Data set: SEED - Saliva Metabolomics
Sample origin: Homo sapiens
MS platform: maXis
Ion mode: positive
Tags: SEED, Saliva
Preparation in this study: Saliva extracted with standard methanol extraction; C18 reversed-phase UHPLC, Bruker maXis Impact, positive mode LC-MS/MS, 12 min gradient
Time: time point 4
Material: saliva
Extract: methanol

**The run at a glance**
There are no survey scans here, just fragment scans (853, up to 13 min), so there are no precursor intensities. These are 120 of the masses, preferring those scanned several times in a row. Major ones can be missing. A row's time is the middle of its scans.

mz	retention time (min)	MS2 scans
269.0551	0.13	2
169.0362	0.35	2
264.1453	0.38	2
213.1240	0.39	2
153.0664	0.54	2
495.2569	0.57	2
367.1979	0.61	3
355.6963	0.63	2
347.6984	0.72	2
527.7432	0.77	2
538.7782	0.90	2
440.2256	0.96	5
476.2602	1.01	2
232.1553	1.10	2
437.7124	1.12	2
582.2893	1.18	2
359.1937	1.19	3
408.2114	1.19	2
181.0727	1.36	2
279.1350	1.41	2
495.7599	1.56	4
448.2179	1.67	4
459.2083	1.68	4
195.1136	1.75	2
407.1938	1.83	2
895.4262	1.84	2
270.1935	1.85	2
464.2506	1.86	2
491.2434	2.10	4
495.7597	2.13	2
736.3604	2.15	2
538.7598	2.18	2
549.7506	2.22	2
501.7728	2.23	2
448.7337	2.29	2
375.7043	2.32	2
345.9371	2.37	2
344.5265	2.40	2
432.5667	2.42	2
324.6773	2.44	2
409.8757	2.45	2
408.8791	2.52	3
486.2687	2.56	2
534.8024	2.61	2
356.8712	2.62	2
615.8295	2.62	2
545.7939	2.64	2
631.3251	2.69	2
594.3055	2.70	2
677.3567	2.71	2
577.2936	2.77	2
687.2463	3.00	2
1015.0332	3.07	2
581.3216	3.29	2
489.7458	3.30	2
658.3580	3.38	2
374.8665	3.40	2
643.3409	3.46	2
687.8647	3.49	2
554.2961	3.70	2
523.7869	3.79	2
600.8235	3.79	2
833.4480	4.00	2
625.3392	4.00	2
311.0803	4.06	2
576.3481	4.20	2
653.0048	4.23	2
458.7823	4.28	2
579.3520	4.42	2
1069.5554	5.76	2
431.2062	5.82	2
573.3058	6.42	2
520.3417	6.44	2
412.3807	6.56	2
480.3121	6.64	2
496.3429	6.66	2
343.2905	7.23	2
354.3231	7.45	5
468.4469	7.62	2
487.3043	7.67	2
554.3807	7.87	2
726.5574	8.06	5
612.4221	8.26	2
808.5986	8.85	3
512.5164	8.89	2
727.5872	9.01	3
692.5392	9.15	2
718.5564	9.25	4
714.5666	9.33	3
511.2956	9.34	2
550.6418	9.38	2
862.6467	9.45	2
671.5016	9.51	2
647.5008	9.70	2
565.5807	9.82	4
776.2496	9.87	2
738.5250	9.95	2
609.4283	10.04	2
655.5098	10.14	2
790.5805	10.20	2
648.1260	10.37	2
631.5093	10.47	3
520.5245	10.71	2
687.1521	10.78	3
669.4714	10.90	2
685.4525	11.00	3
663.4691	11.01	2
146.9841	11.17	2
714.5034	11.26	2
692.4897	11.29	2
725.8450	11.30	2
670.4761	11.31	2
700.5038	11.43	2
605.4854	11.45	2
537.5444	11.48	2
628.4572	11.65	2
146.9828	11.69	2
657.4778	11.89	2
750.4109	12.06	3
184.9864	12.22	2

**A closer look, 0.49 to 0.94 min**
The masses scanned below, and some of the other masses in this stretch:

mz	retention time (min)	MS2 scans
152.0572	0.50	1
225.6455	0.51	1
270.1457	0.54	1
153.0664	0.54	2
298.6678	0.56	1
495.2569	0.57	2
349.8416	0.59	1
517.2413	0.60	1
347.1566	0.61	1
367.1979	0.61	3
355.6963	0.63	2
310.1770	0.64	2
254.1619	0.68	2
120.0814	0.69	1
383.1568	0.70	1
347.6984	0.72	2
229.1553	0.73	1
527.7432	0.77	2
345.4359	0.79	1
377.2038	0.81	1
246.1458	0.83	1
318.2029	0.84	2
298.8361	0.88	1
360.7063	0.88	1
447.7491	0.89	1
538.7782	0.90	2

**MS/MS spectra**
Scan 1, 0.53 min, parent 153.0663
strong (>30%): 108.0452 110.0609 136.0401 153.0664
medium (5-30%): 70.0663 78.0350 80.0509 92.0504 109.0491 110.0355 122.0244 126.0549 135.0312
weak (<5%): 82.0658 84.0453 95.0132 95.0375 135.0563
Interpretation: Level 3: C7H8N2O2 | [M+H]+ | N1-Methyl-2-pyridone-5-carboxamide or isomer | Cn1cc(C(=N)O)ccc1=O. (Organoheterocyclic compounds > Pyridines and derivatives).
Fragment ions: m/z 78.0350 C5H4N+ (C2H5NO2 lost) | m/z 80.0509 C5H6N+ (C2H3NO2 lost) | m/z 82.0658 C5H8N+ (C2HNO2 lost) | m/z 84.0453 C4H6NO+ (C3H3NO lost) | m/z 92.0504 C6H6N+ (CH3NO2 lost) | m/z 108.0452 C6H6NO+ (CH3NO lost) | m/z 110.0609 C6H8NO+ (HNCO lost) | m/z 122.0244 C6H4NO2+ (CH5N lost) | m/z 135.0563 C7H7N2O+ (H2O lost) | m/z 136.0401 C7H6NO2+ (NH3 lost) | m/z 153.0664 C7H9N2O2+ (precursor)

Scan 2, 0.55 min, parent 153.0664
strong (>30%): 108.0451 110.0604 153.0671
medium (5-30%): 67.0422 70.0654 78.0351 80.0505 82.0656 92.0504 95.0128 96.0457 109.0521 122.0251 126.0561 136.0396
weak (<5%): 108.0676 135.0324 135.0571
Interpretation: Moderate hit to N1-Methyl-2-pyridone-5-carboxamide, Cn1cc(C(=N)O)ccc1=O; C7H8N2O2 as [M+H]+. The formula is firmer than the structure. Compound class: Pyridines and derivatives.
Fragment ions: m/z 78.0351 C5H4N+ (C2H5NO2 lost) | m/z 80.0505 C5H6N+ (C2H3NO2 lost) | m/z 82.0656 C5H8N+ (C2HNO2 lost) | m/z 92.0504 C6H6N+ (CH3NO2 lost) | m/z 108.0451 C6H6NO+ (CH3NO lost) | m/z 110.0604 C6H8NO+ (HNCO lost) | m/z 122.0251 C6H4NO2+ (CH5N lost) | m/z 135.0571 C7H7N2O+ (H2O lost) | m/z 136.0396 C7H6NO2+ (NH3 lost) | m/z 153.0671 C7H9N2O2+ (precursor)

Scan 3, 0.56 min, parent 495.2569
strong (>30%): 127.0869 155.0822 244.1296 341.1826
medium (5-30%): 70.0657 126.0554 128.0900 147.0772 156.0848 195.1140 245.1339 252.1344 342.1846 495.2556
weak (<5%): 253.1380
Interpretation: Likely formula C22H34N6O7 ([M+H]+, ion C22H35N6O7+). Estimated probability 1.00. Class: Polypeptides.
Ranked candidates for C22H34N6O7 [M+H]+: NCC(=O)N1CCCC1C(=O)N1CCCC1C(=O)N1CCCC1C(=O)NC(CCC(N)=O)C(=O)O (in silico) 0.23 | other 0.77
Fragment ions: m/z 70.0657 C4H8N+ | m/z 126.0554 C6H8NO2+ | m/z 127.0869 C6H11N2O+ | m/z 147.0772 C5H11N2O3+ | m/z 155.0822 C7H11N2O2+ | m/z 195.1140 C10H15N2O2+ | m/z 244.1296 C10H18N3O4+ | m/z 252.1344 C12H18N3O3+ | m/z 495.2556 C22H35N6O7+ (precursor)

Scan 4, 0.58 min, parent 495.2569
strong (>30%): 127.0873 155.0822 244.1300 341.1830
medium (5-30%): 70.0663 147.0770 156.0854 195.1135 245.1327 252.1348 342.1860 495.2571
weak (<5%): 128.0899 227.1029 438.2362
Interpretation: Likely formula C22H34N6O7 ([M+H]+, ion C22H35N6O7+). Estimated probability 1.00. Class: Polypeptides.
Ranked candidates for C22H34N6O7 [M+H]+: NCC(=O)N1CCCC1C(=O)N1CCCC1C(=O)N1CCCC1C(=O)NC(CCC(N)=O)C(=O)O (in silico) 0.23 | other 0.77
Fragment ions: m/z 70.0663 C4H8N+ | m/z 127.0873 C6H11N2O+ | m/z 147.0770 C5H11N2O3+ | m/z 155.0822 C7H11N2O2+ | m/z 195.1135 C10H15N2O2+ | m/z 244.1300 C10H18N3O4+ | m/z 252.1348 C12H18N3O3+ | m/z 438.2362 C20H32N5O6+ (C2H3NO lost) | m/z 495.2571 C22H35N6O7+ (precursor)

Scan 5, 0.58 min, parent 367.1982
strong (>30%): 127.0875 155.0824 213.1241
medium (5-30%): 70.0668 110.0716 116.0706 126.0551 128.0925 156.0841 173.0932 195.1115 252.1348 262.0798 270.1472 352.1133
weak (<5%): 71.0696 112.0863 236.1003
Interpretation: [M+H]+ of C17H26N4O5; a weak lead is NCC(=O)N1CCCC1C(=O)N1CCCC1C(=O)N1CCCC1C(=O)O or something close to it. Estimated probability 0.62. Class: Polypeptides.
Fragment ions: m/z 70.0668 C4H8N+ | m/z 110.0716 C5H8N3+ | m/z 112.0863 C5H10N3+ | m/z 116.0706 C5H10NO2+ | m/z 126.0551 C6H8NO2+ | m/z 127.0875 C6H11N2O+ | m/z 155.0824 C7H11N2O2+ | m/z 173.0932 C7H13N2O3+ | m/z 213.1241 C10H17N2O3+ | m/z 252.1348 C12H18N3O3+ | m/z 270.1472 C12H20N3O4+ (C5H7NO lost)

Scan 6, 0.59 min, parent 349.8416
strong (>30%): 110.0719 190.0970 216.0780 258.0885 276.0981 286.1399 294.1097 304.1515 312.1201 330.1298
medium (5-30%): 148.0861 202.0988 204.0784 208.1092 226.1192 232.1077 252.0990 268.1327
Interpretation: No formula scored well. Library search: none.

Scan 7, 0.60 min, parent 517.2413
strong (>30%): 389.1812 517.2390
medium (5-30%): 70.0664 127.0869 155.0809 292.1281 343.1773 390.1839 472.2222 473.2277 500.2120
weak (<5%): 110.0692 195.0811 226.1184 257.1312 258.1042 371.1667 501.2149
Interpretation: Appears at about the same time as scan 3, and together they fit one molecule, C22H34N6O7, as [M+H]+ there and [M+Na]+ here. So this ion is probably C22H34N6NaO7+.
Fragment ions: m/z 70.0664 C4H8N+ | m/z 110.0692 C3H9N3Na+ | m/z 127.0869 C6H11N2O+ | m/z 472.2222 C21H31N5NaO6+ (CH3NO lost) | m/z 500.2120 C22H31N5NaO7+ (NH3 lost) | m/z 517.2390 C22H34N6NaO7+ (precursor)

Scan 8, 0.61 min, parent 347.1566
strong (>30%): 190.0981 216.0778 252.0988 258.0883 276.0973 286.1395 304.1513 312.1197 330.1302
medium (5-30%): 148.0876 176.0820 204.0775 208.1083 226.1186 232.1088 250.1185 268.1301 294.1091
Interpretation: Precursor loses NH3 to 330.1302, H2O + NH3 to 312.1197, HNCO to 304.1513. No formula scored well. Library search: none.

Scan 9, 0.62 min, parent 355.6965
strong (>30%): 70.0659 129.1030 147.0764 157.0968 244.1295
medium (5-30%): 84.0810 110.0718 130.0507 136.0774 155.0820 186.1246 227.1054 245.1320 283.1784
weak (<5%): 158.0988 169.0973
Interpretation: By mass alone: 84.0810 C5H10N+, 70.0659 C4H8N+. Possible markers: 70.0659 (proline immonium). No formula scored well. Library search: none.

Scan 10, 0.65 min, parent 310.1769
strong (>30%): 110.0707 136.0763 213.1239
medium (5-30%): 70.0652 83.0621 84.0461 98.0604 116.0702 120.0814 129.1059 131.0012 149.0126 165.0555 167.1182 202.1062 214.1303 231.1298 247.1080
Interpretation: [M+H]+ of C15H23N3O4; a weak lead is Pro-Pro-Pro, O=C(O)C1CCCN1C(=O)C1CCCN1C(=O)C1CCCN1 or something close to it. Estimated probability 0.51. Class: Polypeptides.
Fragment ions: m/z 70.0652 C4H8N+ | m/z 83.0621 C4H7N2+ | m/z 84.0461 C4H6NO+ | m/z 98.0604 C5H8NO+ | m/z 110.0707 C5H8N3+ | m/z 116.0702 C5H10NO2+ | m/z 120.0814 C8H10N+ | m/z 136.0763 C8H10NO+ | m/z 165.0555 C9H9O3+ | m/z 167.1182 C9H15N2O+ | m/z 213.1239 C10H17N2O3+ (C5H7NO lost) | m/z 247.1080 C13H15N2O3+

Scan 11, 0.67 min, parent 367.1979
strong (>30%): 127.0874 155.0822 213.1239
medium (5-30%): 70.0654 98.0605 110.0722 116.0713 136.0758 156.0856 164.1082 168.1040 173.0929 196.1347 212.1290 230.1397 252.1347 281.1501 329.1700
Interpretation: [M+H]+ of C17H26N4O5; a weak lead is NCC(=O)N1CCCC1C(=O)N1CCCC1C(=O)N1CCCC1C(=O)O or something close to it. Estimated probability 0.60. Class: Polypeptides.
Fragment ions: m/z 70.0654 C4H8N+ | m/z 98.0605 C5H8NO+ | m/z 110.0722 C5H8N3+ | m/z 116.0713 C5H10NO2+ | m/z 127.0874 C6H11N2O+ | m/z 136.0758 C8H10NO+ | m/z 155.0822 C7H11N2O2+ | m/z 164.1082 C10H14NO+ | m/z 168.1040 C9H14NO2+ | m/z 173.0929 C7H13N2O3+ | m/z 196.1347 C11H18NO2+ | m/z 212.1290 C11H18NO3+ | m/z 213.1239 C10H17N2O3+ | m/z 230.1397 C11H20NO4+ | m/z 252.1347 C12H18N3O3+ | m/z 281.1501 C14H21N2O4+ (C3H6N2O lost)

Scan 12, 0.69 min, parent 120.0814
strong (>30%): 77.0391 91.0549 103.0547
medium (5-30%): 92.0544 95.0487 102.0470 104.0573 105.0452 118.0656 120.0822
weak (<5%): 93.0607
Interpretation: Composition C8H10N+; not identified further. Estimated probability 1.00.
Fragment ions: m/z 77.0391 C6H5+ (C2H5N lost) | m/z 91.0549 C7H7+ (CH3N lost) | m/z 103.0547 C8H7+ (NH3 lost) | m/z 120.0822 C8H10N+ (precursor)

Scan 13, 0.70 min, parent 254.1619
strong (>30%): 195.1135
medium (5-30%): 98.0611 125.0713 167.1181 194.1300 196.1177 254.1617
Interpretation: [M+H]+ of C11H19N5O2; a weak lead is Verpacamide A, NC(N)=NCCCC1NC(=O)C2CCCN2C1=O or something close to it. Estimated probability 0.59. Class: Carboxylic acids and derivatives.
Fragment ions: m/z 98.0611 C5H8NO+ | m/z 125.0713 C6H9N2O+ | m/z 167.1181 C9H15N2O+ (C2H5N3O lost) | m/z 194.1300 C10H16N3O+ (CH4N2O lost) | m/z 195.1135 C10H15N2O2+ (CH5N3 lost) | m/z 254.1617 C11H20N5O2+ (precursor)

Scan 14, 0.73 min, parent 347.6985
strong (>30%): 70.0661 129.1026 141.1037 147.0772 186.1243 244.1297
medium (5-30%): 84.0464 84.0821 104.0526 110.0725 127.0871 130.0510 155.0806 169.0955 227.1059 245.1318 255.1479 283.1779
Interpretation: By mass alone: 84.0821 C5H10N+, 84.0464 C4H6NO+, 70.0661 C4H8N+. Possible markers: 84.0821 (lysine or pipecolate immonium), 70.0661 (proline immonium). No formula scored well. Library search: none.

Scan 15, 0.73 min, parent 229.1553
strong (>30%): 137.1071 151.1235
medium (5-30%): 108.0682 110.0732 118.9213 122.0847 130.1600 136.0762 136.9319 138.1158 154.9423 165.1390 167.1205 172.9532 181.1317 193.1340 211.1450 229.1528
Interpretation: Likely formula C11H20N2O3 ([M+H]+, ion C11H21N2O3+). Estimated probability 0.94.
Fragment ions: m/z 130.1600 C8H20N+ (C3HNO3 lost) | m/z 136.0762 C8H10NO+ | m/z 137.1071 C8H13N2+ (C3H8O3 lost) | m/z 151.1235 C9H15N2+ (C2H6O3 lost) | m/z 165.1390 C10H17N2+ (CH2O2 + H2O lost) | m/z 167.1205 C9H15N2O+ (C2H6O2 lost) | m/z 193.1340 C11H17N2O+ (2 H2O lost) | m/z 211.1450 C11H19N2O2+ (H2O lost)

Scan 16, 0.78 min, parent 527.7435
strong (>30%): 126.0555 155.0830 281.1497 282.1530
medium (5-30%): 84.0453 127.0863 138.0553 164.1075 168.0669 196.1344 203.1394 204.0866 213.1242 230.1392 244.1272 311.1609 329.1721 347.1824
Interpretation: By mass alone: 84.0453 C4H6NO+. No formula scored well. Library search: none.

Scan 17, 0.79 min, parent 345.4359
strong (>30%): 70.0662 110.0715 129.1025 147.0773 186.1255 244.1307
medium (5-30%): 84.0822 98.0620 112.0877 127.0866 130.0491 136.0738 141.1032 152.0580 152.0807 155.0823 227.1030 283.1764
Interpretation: By mass alone: 98.0620 C5H8NO+, 84.0822 C5H10N+, 70.0662 C4H8N+. Possible markers: 84.0822 (lysine or pipecolate immonium), 70.0662 (proline immonium). No formula scored well. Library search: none.

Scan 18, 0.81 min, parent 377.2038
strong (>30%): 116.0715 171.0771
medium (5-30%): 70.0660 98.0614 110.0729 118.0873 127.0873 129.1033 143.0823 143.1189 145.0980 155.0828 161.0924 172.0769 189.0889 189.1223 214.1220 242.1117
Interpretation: Likely formula C15H28N4O7 ([M+H]+, ion C15H29N4O7+). Estimated probability 0.94.
Ranked candidates for C15H28N4O7 [M+H]+: CC(NC(=O)C(NC(=O)C(N)CO)C(C)O)C(=O)NC(C(=O)O)C(C)C (in silico) 0.20 | other 0.80
Fragment ions: m/z 70.0660 C4H8N+ | m/z 98.0614 C5H8NO+ | m/z 110.0729 C5H8N3+ | m/z 116.0715 C5H10NO2+ | m/z 118.0873 C5H12NO2+ | m/z 127.0873 C6H11N2O+ | m/z 143.0823 C6H11N2O2+ | m/z 143.1189 C7H15N2O+ | m/z 145.0980 C6H13N2O2+ | m/z 155.0828 C7H11N2O2+ | m/z 161.0924 C6H13N2O3+ | m/z 171.0771 C7H11N2O3+ | m/z 172.0769 C11H10NO+ | m/z 189.0889 C7H13N2O4+

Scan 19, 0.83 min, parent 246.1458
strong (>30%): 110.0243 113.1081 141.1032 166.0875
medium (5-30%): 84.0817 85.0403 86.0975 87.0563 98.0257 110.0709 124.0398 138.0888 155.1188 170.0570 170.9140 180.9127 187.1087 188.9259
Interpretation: [M+H]+ of C10H19N3O4; a weak lead is Asn-Leu, CC(C)CC(NC(=O)C(N)CC(N)=O)C(=O)O or something close to it. Estimated probability 0.63. Class: Carboxylic acids and derivatives.
Fragment ions: m/z 84.0817 C5H10N+ | m/z 85.0403 C3H5N2O+ | m/z 86.0975 C5H12N+ | m/z 87.0563 C3H7N2O+ | m/z 98.0257 C4H4NO2+ | m/z 110.0243 C5H4NO2+ | m/z 110.0709 C5H8N3+ | m/z 113.1081 C6H13N2+ | m/z 124.0398 C6H6NO2+ | m/z 138.0888 C3H12N3O3+ | m/z 141.1032 C7H13N2O+ | m/z 155.1188 C8H15N2O+ (C2H5NO3 lost) | m/z 166.0875 C9H12NO2+ | m/z 187.1087 C8H15N2O3+ (C2H5NO lost)

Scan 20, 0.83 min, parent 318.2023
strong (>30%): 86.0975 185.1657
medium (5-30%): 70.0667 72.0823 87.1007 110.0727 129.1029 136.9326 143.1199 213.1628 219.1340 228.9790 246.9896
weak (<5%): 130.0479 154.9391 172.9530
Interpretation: Likely formula C14H27N3O5 ([M+H]+, ion C14H28N3O5+). Estimated probability 0.98. Class: Polypeptides.
Fragment ions: m/z 70.0667 C4H8N+ | m/z 72.0823 C4H10N+ | m/z 86.0975 C5H12N+ | m/z 110.0727 C5H8N3+ | m/z 143.1199 C7H15N2O+ | m/z 185.1657 C10H21N2O+ | m/z 213.1628 C11H21N2O2+ | m/z 219.1340 C9H19N2O4+ (C5H9NO lost)

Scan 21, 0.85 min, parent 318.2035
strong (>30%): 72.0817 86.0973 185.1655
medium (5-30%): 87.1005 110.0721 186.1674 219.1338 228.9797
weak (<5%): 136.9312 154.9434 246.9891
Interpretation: Likely formula C14H27N3O5 ([M+H]+, ion C14H28N3O5+). Estimated probability 0.96. Class: Polypeptides.
Ranked candidates for C14H27N3O5 [M+H]+: Val-Ile-Ser, CCC(C)C(NC(=O)C(N)C(C)C)C(=O)NC(CO)C(=O)O 0.13 | Val-Leu-Ser, CC(C)CC(NC(=O)C(N)C(C)C)C(=O)NC(CO)C(=O)O 0.06 | Ile-Val-Ser, CCC(C)C(N)C(=O)NC(C(=O)NC(CO)C(=O)O)C(C)C 0.06 | Leu-Val-Ser, CC(C)CC(N)C(=O)NC(C(=O)NC(CO)C(=O)O)C(C)C 0.03 | other 0.72
Fragment ions: m/z 72.0817 C4H10N+ | m/z 86.0973 C5H12N+ | m/z 110.0721 C5H8N3+ | m/z 185.1655 C10H21N2O+ | m/z 219.1338 C9H19N2O4+ (C5H9NO lost)

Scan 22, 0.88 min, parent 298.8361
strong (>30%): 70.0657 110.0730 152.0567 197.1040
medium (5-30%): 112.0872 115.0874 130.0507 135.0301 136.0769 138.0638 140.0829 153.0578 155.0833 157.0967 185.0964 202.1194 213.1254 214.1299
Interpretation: By mass alone: 70.0657 C4H8N+. Possible markers: 70.0657 (proline immonium). No formula scored well. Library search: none.

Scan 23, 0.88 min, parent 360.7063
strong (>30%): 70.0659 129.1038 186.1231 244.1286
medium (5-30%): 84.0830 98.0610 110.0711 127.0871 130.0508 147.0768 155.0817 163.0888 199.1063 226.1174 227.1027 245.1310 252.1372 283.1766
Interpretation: By mass alone: 70.0659 C4H8N+. Possible markers: 70.0659 (proline immonium). No formula scored well. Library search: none.

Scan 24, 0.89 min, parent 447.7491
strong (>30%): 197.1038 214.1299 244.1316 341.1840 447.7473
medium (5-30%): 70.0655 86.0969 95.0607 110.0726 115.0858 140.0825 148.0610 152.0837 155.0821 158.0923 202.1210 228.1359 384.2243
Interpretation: By mass alone: 115.0858 C5H11N2O+, 86.0969 C5H12N+, 70.0655 C4H8N+. Possible markers: 86.0969 (leucine or isoleucine immonium), 70.0655 (proline immonium). No formula scored well. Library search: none.

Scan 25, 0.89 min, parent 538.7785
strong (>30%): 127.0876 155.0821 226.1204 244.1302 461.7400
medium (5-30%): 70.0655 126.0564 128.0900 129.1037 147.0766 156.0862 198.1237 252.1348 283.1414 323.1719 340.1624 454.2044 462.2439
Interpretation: By mass alone: 70.0655 C4H8N+. Possible markers: 70.0655 (proline immonium). No formula scored well. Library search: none.

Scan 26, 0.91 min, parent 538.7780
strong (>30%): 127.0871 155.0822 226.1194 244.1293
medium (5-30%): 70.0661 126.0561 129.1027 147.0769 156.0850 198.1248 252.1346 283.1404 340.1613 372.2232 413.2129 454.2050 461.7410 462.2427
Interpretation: By mass alone: 70.0661 C4H8N+. Possible markers: 70.0661 (proline immonium). No formula scored well. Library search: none.

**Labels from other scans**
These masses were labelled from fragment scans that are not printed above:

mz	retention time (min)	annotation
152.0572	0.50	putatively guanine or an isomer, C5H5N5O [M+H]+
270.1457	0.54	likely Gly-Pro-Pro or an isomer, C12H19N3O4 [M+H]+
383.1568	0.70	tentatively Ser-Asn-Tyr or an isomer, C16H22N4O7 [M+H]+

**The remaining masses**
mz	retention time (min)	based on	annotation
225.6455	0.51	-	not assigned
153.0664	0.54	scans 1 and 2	tentatively N1-Methyl-2-pyridone-5-carboxamide or an isomer, C7H8N2O2 [M+H]+
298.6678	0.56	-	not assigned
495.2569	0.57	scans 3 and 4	probably C22H34N6O7 [M+H]+
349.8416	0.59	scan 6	not assigned
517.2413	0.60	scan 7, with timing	probably [M+Na]+ of the molecule that gives 495.2569 (C22H34N6O7)
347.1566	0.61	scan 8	not assigned
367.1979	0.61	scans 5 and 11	tentatively NCC(=O)N1CCCC1C(=O)N1CCCC1C(=O)N1CCCC1C(=O)O or an isomer, C17H26N4O5 [M+H]+
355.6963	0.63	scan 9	not assigned
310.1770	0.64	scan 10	tentatively Pro-Pro-Pro or an isomer, C15H23N3O4 [M+H]+
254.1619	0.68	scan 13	tentatively Verpacamide A or an isomer, C11H19N5O2 [M+H]+
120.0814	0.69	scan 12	C8H10N+
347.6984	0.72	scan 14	not assigned
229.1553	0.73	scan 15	probably C11H20N2O3 [M+H]+
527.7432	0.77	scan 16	not assigned
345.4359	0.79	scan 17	not assigned
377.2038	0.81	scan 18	probably C15H28N4O7 [M+H]+
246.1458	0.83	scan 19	tentatively Asn-Leu or an isomer, C10H19N3O4 [M+H]+
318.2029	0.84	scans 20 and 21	probably C14H27N3O5 [M+H]+
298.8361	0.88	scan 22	not assigned
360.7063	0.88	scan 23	not assigned
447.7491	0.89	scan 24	not assigned
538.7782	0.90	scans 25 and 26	not assigned

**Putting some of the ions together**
- At 0.57 min, 2 masses probably come from one molecule, C22H34N6O7: 495.2569 [M+H]+ and 517.2413 [M+Na]+.